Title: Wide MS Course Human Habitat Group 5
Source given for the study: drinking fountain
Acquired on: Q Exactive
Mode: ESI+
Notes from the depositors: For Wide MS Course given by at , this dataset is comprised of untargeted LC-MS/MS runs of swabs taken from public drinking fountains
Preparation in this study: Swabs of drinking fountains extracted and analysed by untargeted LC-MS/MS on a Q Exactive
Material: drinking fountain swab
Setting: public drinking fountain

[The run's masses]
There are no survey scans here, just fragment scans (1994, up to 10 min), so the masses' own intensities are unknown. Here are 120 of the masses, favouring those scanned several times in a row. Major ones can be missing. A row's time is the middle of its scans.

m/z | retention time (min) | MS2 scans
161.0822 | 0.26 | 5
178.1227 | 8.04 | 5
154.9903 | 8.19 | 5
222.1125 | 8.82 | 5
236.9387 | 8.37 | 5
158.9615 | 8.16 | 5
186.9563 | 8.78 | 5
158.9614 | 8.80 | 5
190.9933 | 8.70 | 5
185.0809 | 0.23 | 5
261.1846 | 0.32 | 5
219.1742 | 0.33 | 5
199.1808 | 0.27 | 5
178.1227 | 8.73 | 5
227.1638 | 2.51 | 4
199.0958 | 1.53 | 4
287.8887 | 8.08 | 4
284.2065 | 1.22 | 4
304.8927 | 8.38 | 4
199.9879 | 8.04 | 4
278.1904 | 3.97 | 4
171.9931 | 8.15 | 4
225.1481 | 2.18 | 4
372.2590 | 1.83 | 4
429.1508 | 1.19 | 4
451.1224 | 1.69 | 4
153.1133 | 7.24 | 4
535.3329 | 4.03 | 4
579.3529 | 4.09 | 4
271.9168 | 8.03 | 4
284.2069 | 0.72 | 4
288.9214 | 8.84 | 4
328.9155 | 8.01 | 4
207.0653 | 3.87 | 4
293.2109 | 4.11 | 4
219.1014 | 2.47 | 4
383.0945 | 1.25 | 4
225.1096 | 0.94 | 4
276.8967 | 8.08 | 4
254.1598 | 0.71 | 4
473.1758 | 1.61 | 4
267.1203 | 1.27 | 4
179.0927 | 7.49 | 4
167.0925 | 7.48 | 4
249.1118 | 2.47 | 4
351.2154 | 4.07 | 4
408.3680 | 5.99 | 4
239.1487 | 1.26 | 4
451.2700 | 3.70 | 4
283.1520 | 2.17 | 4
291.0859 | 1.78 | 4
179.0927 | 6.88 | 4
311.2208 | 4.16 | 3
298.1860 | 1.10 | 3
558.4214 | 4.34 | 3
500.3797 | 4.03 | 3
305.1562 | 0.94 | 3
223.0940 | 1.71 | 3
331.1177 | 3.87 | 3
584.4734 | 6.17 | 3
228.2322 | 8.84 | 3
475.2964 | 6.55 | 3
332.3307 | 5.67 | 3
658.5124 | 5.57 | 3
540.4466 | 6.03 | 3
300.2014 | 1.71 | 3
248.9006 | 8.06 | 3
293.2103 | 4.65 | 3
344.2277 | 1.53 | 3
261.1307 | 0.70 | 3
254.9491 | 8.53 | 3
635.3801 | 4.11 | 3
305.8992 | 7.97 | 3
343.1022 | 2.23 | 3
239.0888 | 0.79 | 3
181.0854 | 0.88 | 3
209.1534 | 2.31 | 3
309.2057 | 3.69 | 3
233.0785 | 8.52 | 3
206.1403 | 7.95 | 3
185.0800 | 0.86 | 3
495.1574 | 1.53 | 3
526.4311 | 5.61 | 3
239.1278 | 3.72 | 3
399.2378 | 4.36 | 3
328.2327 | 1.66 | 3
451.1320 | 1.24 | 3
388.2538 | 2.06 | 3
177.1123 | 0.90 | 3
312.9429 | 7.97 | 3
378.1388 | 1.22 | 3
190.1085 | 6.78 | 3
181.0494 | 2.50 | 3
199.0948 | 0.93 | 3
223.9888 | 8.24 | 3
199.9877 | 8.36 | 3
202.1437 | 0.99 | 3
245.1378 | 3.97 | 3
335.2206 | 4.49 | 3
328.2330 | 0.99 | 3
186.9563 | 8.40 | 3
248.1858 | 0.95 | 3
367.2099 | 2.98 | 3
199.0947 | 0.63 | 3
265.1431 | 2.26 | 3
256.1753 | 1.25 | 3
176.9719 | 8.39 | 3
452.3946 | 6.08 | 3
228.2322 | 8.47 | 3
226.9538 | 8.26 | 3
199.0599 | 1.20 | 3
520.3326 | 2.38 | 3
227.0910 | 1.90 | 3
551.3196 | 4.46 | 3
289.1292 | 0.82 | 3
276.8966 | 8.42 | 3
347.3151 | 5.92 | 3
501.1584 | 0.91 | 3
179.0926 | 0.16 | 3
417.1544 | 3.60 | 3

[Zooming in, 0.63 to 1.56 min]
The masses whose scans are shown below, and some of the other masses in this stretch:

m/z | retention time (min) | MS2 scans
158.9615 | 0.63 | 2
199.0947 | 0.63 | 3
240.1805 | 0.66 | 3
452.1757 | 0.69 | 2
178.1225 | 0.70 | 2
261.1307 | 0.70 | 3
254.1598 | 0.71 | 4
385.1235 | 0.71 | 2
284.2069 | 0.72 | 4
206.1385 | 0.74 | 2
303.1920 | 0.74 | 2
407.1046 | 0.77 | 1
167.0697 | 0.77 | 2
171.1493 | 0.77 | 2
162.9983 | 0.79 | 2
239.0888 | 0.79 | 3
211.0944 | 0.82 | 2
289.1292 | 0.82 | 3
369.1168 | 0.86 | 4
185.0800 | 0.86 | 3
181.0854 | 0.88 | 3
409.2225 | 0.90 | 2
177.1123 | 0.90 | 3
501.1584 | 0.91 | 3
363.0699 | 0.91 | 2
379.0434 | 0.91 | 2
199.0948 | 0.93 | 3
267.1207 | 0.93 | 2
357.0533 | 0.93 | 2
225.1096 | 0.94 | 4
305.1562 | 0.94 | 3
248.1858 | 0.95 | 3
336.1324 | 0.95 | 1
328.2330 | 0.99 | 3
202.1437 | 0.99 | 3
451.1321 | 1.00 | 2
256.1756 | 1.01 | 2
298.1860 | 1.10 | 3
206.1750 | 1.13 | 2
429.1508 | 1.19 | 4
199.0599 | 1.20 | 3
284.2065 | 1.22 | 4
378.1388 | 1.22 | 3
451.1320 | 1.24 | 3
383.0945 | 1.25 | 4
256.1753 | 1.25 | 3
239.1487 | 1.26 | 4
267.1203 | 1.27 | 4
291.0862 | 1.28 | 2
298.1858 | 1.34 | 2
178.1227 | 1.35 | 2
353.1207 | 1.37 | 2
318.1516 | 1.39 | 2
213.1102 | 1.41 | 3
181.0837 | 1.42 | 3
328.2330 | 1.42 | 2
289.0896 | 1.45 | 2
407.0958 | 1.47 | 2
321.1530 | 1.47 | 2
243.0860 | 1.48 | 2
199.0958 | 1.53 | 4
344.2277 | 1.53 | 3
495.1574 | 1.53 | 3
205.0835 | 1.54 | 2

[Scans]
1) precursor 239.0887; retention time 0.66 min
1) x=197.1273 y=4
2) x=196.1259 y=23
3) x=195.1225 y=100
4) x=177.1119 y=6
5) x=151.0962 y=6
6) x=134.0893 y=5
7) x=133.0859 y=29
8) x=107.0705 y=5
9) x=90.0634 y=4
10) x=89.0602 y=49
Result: Composition C10H16NaO5+; not identified further. A better scan would help confirm this. Much of the strong signal is not assigned to this ion.

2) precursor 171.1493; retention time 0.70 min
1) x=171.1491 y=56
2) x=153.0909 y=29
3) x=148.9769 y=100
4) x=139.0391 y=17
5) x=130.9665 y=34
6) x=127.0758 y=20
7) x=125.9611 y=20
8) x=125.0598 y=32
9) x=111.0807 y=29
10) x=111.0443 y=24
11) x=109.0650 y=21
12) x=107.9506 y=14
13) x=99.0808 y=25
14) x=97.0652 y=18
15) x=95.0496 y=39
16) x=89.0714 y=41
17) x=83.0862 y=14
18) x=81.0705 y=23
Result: Composition C9H19N2O+; not identified further. A better scan would help confirm this. Much of the strong signal is not assigned to this ion.

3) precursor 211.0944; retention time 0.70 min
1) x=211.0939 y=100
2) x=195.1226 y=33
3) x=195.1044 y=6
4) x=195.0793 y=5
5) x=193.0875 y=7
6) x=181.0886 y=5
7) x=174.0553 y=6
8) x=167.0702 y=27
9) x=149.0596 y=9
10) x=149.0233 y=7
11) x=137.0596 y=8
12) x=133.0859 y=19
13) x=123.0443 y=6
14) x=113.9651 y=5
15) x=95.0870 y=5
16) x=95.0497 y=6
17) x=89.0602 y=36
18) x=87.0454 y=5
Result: Ion formula probably C9H16NaO4+. Another ion of the same compound would help confirm this.

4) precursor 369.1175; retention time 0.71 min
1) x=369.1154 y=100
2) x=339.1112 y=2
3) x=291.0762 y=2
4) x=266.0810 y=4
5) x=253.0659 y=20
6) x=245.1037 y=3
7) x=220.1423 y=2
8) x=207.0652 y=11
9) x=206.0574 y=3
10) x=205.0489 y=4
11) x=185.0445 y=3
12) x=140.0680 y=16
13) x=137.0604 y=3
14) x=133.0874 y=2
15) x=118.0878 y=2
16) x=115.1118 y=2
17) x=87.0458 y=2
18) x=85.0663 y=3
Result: Ion formula probably C15H22NaO9+.

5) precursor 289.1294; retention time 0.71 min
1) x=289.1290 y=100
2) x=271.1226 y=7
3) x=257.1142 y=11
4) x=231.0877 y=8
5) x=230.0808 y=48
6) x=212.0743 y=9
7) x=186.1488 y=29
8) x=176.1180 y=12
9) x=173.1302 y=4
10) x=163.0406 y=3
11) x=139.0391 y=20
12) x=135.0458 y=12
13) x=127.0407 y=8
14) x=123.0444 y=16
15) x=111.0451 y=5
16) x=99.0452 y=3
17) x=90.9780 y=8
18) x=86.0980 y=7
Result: Composition C14H17N4O3+; not identified further. A better scan would help confirm this. Estimated probability 0.92.
Peaks: 289.1290 precursor; 231.0877 C11H11N4O2+; 230.0808 C13H12NO3+; 176.1180 C10H14N3+; 139.0391 C7H7O3+; 123.0444 C7H7O2+; 111.0451 C6H7O2+; 99.0452 C5H7O2+

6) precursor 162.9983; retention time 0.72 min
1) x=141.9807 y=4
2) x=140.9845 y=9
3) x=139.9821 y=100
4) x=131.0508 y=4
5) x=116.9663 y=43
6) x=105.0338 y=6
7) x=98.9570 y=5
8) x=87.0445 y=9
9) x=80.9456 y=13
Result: Likely inorganic or metal-containing ion. Estimated probability 0.80.

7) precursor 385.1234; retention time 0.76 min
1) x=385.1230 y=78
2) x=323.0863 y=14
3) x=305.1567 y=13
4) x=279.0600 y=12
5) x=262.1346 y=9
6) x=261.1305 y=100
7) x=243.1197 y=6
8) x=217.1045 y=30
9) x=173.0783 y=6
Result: Tentatively hexaethylene glycol monophosphate, O=P(O)(O)OCCOCCOCCOCCOCCOCCO (C12H27O10P, [M+Na]+). Estimated probability 0.64.
Peaks: 385.1230 precursor; 323.0863 C10H21NaO8P+; 305.1567 C12H26NaO7+; 279.0600 C8H17NaO7P+; 261.1305 C10H22NaO6+; 243.1197 C10H20NaO5+; 217.1045 C8H18NaO5+; 173.0783 C6H14NaO4+
Structure candidates for C12H27O10P [M+Na]+, most likely first: 0.64 hexaethylene glycol monophosphate, O=P(O)(O)OCCOCCOCCOCCOCCOCCO; 0.36 something else

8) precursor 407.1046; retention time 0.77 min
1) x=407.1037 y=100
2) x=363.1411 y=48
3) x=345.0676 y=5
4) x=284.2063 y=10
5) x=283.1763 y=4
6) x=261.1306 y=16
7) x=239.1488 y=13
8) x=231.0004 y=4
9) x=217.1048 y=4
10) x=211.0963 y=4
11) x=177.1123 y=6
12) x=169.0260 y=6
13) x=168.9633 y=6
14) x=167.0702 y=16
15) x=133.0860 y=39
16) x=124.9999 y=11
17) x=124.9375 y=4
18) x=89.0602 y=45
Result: Appears at about the same time as scan 7, and together they fit one molecule, C12H27O10P, as [M+Na]+ there and [M+2Na-H]+ here. Without that clue: Low-mass fragments fit 89.0602 C4H9O2+.

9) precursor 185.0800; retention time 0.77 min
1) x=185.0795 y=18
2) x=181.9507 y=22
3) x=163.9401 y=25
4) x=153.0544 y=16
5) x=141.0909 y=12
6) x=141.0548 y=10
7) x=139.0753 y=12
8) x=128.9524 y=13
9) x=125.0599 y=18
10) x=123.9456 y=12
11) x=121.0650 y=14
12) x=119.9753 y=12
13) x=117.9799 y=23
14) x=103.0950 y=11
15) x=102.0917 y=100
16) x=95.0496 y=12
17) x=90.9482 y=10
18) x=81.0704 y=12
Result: Composition C9H13O4+; not identified further. A better scan would help confirm this. Much of the strong signal is not assigned to this ion.

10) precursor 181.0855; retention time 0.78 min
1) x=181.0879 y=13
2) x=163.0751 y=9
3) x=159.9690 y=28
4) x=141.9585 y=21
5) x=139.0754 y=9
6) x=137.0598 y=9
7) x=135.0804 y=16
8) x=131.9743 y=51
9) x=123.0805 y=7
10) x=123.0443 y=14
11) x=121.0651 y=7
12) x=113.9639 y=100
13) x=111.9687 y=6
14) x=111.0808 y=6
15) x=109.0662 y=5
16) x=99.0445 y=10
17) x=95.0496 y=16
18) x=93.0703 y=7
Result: Ion formula probably C10H13O3+. Much of the strong signal is not assigned to this ion.

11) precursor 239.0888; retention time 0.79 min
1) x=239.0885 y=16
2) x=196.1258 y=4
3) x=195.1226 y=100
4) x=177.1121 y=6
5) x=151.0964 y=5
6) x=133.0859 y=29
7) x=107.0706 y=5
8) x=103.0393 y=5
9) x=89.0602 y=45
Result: Composition C10H16NaO5+; not identified further. A better scan would help confirm this. Much of the strong signal is not assigned to this ion.

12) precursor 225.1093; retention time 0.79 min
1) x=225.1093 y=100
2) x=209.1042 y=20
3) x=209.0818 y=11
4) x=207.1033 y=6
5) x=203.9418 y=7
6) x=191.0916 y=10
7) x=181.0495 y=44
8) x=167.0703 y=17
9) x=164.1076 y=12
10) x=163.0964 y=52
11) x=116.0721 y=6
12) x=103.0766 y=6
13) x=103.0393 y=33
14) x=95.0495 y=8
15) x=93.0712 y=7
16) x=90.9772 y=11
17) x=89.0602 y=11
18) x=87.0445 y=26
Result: Ion formula probably C10H18NaO4+. A better scan would help confirm this.

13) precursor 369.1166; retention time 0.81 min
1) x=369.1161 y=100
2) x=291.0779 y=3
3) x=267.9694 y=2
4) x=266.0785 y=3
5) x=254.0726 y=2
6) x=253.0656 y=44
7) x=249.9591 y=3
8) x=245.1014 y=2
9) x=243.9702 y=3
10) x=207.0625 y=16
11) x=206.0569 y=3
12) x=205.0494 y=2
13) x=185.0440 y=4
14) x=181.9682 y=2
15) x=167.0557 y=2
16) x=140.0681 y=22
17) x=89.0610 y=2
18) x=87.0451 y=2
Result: Ion formula probably C15H22NaO9+.

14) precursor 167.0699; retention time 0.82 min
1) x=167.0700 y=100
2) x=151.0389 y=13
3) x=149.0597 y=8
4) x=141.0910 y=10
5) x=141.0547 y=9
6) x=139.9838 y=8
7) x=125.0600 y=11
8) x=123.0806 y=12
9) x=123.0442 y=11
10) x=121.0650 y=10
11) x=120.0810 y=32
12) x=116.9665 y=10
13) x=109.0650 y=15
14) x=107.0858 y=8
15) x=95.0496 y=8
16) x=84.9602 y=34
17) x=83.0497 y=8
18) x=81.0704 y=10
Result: Losses from the precursor: C2H2O to 125.0600, CO2 to 123.0806, CH2O2 to 121.0650, C3H2O3 to 81.0704. Low-mass fragments fit 141.0547 C7H9O3+, 125.0600 C7H9O2+, 123.0806 C8H11O+, 123.0442 C7H7O2+, 121.0650 C8H9O+, 109.0650 C7H9O+, 107.0858 C8H11+, 95.0496 C6H7O+, 83.0497 C5H7O+, 81.0704 C6H9+.

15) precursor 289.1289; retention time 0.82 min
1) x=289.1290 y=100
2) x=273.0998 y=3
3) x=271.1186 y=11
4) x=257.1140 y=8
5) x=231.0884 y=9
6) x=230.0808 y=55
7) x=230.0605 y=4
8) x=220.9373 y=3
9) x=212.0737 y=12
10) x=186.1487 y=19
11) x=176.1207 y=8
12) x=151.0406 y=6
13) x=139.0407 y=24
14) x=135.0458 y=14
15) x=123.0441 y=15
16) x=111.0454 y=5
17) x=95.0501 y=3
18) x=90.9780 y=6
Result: Composition C14H17N4O3+; not identified further. A better scan would help confirm this. Estimated probability 0.92.
Peaks: 289.1290 precursor; 271.1186 C14H15N4O2+; 231.0884 C11H11N4O2+; 230.0808 C13H12NO3+; 176.1207 C12H16O+•; 123.0441 C7H7O2+; 95.0501 C6H7O+

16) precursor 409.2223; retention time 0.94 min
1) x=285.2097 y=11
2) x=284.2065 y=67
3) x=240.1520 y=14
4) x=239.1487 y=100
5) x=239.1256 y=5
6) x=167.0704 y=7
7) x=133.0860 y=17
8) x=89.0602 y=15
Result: Low-mass fragments fit 89.0602 C4H9O2+.

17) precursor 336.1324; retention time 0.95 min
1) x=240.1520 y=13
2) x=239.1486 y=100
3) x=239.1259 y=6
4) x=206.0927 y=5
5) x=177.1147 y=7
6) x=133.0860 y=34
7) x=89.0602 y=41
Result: Tentatively O=S(=O)(O)OCCOCCOCCOCCOCCO (C10H22O9S, [M+NH4]+). Estimated probability 0.69.
Peaks: 239.1486 C10H23O6+; 89.0602 C4H9O2+
Structure candidates for C10H22O9S [M+NH4]+, most likely first: 0.69 O=S(=O)(O)OCCOCCOCCOCCOCCO; 0.31 something else

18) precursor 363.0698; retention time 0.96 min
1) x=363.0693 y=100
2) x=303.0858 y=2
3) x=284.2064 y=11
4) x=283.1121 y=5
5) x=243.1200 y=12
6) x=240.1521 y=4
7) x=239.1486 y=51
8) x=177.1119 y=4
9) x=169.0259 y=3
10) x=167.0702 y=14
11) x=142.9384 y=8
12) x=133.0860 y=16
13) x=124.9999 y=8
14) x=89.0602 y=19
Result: Elutes with scan 17, and together they fit one molecule, C10H22O9S, as [M+NH4]+ there and [M+2Na-H]+ here. From this scan alone: Low-mass fragments fit 89.0602 C4H9O2+.

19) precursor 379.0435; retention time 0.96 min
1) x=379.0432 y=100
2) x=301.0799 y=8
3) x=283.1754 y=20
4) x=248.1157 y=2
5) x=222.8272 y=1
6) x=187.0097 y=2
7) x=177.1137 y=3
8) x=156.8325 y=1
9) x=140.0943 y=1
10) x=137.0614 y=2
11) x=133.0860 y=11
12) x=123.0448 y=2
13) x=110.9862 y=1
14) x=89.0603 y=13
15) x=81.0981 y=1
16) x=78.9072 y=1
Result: Low-mass fragments fit 123.0448 C7H7O2+, 89.0603 C4H9O2+.

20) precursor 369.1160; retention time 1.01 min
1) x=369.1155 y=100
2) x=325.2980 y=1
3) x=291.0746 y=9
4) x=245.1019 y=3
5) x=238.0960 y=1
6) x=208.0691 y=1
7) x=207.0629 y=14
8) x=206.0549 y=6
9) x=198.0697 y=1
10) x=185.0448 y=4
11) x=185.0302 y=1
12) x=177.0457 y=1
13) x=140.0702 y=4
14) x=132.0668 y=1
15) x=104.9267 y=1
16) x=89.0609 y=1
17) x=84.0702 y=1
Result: Likely formula C15H22O9 ([M+Na]+, ion C15H22NaO9+). Estimated probability 0.82.
Peaks: 369.1155 precursor; 245.1019 C11H17O6+; 207.0629 C9H12NaO4+; 206.0549 C9H11NaO4+•; 185.0448 C8H9O5+; 185.0302 C4H9O8+

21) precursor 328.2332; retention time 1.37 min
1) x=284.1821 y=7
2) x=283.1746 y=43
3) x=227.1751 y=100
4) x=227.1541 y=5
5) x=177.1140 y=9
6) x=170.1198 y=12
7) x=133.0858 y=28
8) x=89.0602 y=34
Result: Ion formula probably C14H34NO7+. A better scan would help confirm this. Much of the strong signal is not assigned to this ion.

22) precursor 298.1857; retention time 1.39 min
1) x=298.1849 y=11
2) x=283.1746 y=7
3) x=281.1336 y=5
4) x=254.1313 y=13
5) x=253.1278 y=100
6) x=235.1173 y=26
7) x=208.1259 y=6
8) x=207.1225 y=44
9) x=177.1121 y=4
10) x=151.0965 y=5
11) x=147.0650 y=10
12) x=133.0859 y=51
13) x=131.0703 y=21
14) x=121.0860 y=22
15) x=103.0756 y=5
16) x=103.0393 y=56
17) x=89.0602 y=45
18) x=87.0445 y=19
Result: Likely formula C12H24O7 ([M+NH4]+, ion C12H28NO7+). Estimated probability 0.97. Class: Carboxylic acids and derivatives.
Peaks: 298.1849 precursor; 253.1278 C10H21O7+; 235.1173 C10H19O6+; 207.1225 C9H19O5+; 177.1121 C8H17O4+; 151.0965 C6H15O4+; 147.0650 C6H11O4+; 131.0703 C6H11O3+; 121.0860 C5H13O3+; 103.0756 C5H11O2+; 103.0393 C4H7O3+; 89.0602 C4H9O2+; 87.0445 C4H7O2+
Structure candidates for C12H24O7 [M+NH4]+, most likely first: 0.48 CCOC(=O)COCCOCCOCCOCCO; 0.52 something else

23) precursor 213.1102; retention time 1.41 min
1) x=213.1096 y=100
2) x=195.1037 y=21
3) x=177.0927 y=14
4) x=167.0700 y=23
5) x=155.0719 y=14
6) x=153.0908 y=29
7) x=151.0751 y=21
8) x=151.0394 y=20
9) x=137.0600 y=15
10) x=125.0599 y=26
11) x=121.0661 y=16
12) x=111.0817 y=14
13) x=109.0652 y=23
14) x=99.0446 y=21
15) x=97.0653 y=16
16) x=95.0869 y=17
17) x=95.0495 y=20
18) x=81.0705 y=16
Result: Ion formula probably C9H18NaO4+. This spectrum alone may not be enough to confirm it.

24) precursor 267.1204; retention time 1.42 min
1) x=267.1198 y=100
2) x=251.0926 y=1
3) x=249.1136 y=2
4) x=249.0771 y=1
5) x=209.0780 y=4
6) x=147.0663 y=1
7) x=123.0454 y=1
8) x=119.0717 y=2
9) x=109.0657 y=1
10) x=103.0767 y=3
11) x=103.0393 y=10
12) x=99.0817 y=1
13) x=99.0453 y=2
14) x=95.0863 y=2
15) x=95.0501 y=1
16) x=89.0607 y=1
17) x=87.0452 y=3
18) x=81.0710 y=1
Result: Ion formula probably C12H20NaO5+. A better scan would help confirm this. Estimated probability 0.82.
Peaks: 267.1198 precursor; 209.0780 C9H14NaO4+; 147.0663 C6H11O4+; 109.0657 C7H9O+; 103.0393 C4H7O3+; 95.0863 C7H11+; 95.0501 C6H7O+; 89.0607 C4H9O2+; 87.0452 C4H7O2+
Structure candidates for C12H20O5 [M+Na]+, most likely first: 0.10 CC1OC2OC(C)(C)OC2C2OC(C)(C)OC12; 0.04 diethyl 2-butyl-3-oxobutanedioate, CCCCC(C(=O)OCC)C(=O)C(=O)OCC; 0.03 C=CC1(C)OC(O)C2OC(C)(C)OC2C1OC; 0.83 something else

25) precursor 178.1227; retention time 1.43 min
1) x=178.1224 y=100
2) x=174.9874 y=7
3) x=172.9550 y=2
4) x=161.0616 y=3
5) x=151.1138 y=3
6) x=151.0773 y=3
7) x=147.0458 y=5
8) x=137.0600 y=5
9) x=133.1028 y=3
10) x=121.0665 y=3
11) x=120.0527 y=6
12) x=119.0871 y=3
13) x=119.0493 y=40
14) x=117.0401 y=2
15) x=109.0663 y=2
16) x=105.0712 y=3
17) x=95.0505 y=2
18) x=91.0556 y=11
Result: Composition C11H16NO+; not identified further. A better scan would help confirm this. Estimated probability 0.92.
Peaks: 178.1224 precursor; 119.0493 C8H7O+

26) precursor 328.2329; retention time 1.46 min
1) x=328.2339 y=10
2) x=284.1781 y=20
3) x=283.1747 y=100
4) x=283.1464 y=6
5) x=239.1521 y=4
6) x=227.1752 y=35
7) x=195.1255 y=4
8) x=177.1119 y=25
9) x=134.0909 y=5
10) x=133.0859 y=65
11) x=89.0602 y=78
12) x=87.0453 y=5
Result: Tentatively CCOCCOCCOCCOCCOCCOCCO (C14H30O7, [M+NH4]+). Estimated probability 0.60. Class: Organooxygen compounds.
Peaks: 328.2339 precursor; 283.1747 C12H27O7+; 177.1119 C8H17O4+; 89.0602 C4H9O2+
Structure candidates for C14H30O7 [M+NH4]+, most likely first: 0.60 CCOCCOCCOCCOCCOCCOCCO; 0.40 something else

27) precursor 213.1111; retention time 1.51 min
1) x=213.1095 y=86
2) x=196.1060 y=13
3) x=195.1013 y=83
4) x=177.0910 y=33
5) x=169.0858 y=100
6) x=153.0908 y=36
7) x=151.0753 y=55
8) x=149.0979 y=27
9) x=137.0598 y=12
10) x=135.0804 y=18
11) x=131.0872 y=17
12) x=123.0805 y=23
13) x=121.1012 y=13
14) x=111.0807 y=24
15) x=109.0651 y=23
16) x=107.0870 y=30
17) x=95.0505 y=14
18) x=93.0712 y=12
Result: Losses from the precursor: H2O to 195.1013, 2 H2O to 177.0910, C2H4O2 to 153.0908. Low-mass fragments fit 135.0804 C9H11O+, 123.0805 C8H11O+, 121.1012 C9H13+, 111.0807 C7H11O+, 109.0651 C7H9O+.

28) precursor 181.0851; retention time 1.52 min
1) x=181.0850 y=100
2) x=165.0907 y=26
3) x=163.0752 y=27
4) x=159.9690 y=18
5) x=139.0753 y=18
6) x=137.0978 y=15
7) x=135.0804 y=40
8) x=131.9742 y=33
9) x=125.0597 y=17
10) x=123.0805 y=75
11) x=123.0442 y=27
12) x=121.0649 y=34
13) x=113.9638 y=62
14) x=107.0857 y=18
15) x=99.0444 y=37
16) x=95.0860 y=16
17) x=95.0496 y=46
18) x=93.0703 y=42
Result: Ion formula probably C10H13O3+. Estimated probability 0.88.
Peaks: 181.0850 precursor; 163.0752 C10H11O2+; 139.0753 C8H11O2+; 135.0804 C9H11O+; 125.0597 C7H9O2+; 123.0805 C8H11O+; 123.0442 C7H7O2+; 121.0649 C8H9O+; 107.0857 C8H11+; 99.0444 C5H7O2+; 95.0860 C7H11+; 95.0496 C6H7O+; 93.0703 C7H9+

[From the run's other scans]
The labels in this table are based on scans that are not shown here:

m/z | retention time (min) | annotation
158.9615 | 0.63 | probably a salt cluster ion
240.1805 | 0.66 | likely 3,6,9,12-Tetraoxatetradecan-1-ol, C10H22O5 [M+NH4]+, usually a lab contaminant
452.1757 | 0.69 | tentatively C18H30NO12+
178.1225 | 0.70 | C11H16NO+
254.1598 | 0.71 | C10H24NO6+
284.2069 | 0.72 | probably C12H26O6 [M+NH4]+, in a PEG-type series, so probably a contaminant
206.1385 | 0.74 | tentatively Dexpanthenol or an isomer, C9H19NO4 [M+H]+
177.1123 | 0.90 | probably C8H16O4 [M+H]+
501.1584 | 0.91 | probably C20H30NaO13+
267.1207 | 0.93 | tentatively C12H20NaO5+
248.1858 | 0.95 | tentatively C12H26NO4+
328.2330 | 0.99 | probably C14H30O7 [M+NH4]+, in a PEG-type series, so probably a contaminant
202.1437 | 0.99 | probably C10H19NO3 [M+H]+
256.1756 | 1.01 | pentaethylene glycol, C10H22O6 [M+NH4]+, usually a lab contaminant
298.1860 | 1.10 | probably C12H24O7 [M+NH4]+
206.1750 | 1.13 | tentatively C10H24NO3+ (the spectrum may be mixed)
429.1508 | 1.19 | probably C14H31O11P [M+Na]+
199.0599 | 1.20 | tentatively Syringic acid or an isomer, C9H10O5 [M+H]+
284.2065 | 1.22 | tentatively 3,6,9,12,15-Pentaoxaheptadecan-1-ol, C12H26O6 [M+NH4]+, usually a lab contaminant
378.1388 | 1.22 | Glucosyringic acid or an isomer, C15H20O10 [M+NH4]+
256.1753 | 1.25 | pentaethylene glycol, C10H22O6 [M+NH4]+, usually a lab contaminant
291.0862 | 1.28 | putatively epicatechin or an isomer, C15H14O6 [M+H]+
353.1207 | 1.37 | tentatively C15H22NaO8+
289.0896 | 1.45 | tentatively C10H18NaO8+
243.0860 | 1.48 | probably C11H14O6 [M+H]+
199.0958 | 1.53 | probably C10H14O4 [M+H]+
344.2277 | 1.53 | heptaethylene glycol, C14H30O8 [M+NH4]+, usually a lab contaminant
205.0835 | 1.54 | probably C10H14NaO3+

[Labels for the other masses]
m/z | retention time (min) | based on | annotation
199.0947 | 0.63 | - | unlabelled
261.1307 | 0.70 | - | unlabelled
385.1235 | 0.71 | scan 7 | tentatively hexaethylene glycol monophosphate, C12H27O10P [M+Na]+, usually a lab contaminant
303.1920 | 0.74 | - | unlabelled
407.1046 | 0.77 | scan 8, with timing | probably [M+2Na-H]+ of the molecule that gives 385.1235 (tentatively hexaethylene glycol monophosphate), usually a lab contaminant
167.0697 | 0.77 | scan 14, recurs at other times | unlabelled (perhaps background, or a peak's tail)
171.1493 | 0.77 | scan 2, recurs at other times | probably C9H19N2O+ (the spectrum may be mixed) (perhaps background, or a peak's tail)
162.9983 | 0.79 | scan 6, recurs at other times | probably an inorganic or metal-containing ion (perhaps background, or a peak's tail)
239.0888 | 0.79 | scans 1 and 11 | probably C10H16NaO5+ (the spectrum may be mixed)
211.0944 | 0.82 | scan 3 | tentatively C9H16NaO4+
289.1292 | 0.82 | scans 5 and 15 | probably C14H17N4O3+
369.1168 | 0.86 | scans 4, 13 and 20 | probably C15H22O9 [M+Na]+
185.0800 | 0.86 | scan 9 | probably C9H13O4+ (the spectrum may be mixed)
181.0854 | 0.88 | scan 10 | tentatively C10H13O3+ (the spectrum may be mixed)
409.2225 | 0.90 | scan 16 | unlabelled
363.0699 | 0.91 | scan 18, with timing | probably [M+2Na-H]+ of the molecule that gives 336.1324 (tentatively O=S(=O)(O)OCCOCCOCCOCCOCCO), usually a lab contaminant
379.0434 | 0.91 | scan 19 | unlabelled
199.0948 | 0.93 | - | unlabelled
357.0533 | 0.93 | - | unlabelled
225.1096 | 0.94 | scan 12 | tentatively C10H18NaO4+
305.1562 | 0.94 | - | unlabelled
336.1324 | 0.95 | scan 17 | tentatively O=S(=O)(O)OCCOCCOCCOCCOCCO, C10H22O9S [M+NH4]+, usually a lab contaminant
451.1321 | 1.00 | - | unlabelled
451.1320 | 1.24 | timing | probably [M+2Na-H]+ of the molecule that gives 429.1508 (C14H31O11P)
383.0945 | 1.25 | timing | probably [M+Na]+ of the molecule that gives 378.1388 (Glucosyringic acid or an isomer)
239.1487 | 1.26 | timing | probably [M+H]+ of the molecule that gives 256.1753 (pentaethylene glycol), usually a lab contaminant
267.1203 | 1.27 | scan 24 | tentatively C12H20NaO5+
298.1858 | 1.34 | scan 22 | probably C12H24O7 [M+NH4]+
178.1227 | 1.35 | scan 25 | probably C11H16NO+
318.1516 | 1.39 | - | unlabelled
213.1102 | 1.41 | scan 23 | tentatively C9H18NaO4+
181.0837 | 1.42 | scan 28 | tentatively C10H13O3+
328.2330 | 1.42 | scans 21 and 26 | tentatively CCOCCOCCOCCOCCOCCOCCO, C14H30O7 [M+NH4]+, usually a lab contaminant
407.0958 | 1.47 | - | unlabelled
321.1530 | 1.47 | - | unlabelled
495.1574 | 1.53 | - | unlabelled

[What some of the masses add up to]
- At 0.71 min, 2 masses probably come from one molecule, tentatively hexaethylene glycol monophosphate (C12H27O10P), usually a lab contaminant: 385.1235 [M+Na]+ and 407.1046 [M+2Na-H]+.
- At 0.95 min, 2 masses probably come from one molecule, tentatively O=S(=O)(O)OCCOCCOCCOCCOCCO (C10H22O9S), usually a lab contaminant: 336.1324 [M+NH4]+ and 363.0699 [M+2Na-H]+.
- At 1.19 min, 2 masses probably come from one molecule, C14H31O11P: 429.1508 [M+Na]+ and 451.1320 [M+2Na-H]+.
- At 1.22 min, 2 masses probably come from one molecule, Glucosyringic acid or an isomer (C15H20O10): 378.1388 [M+NH4]+ and 383.0945 [M+Na]+.
- At 1.25 min, 2 masses probably come from one molecule, pentaethylene glycol (C10H22O6), usually a lab contaminant: 256.1753 [M+NH4]+ and 239.1487 [M+H]+.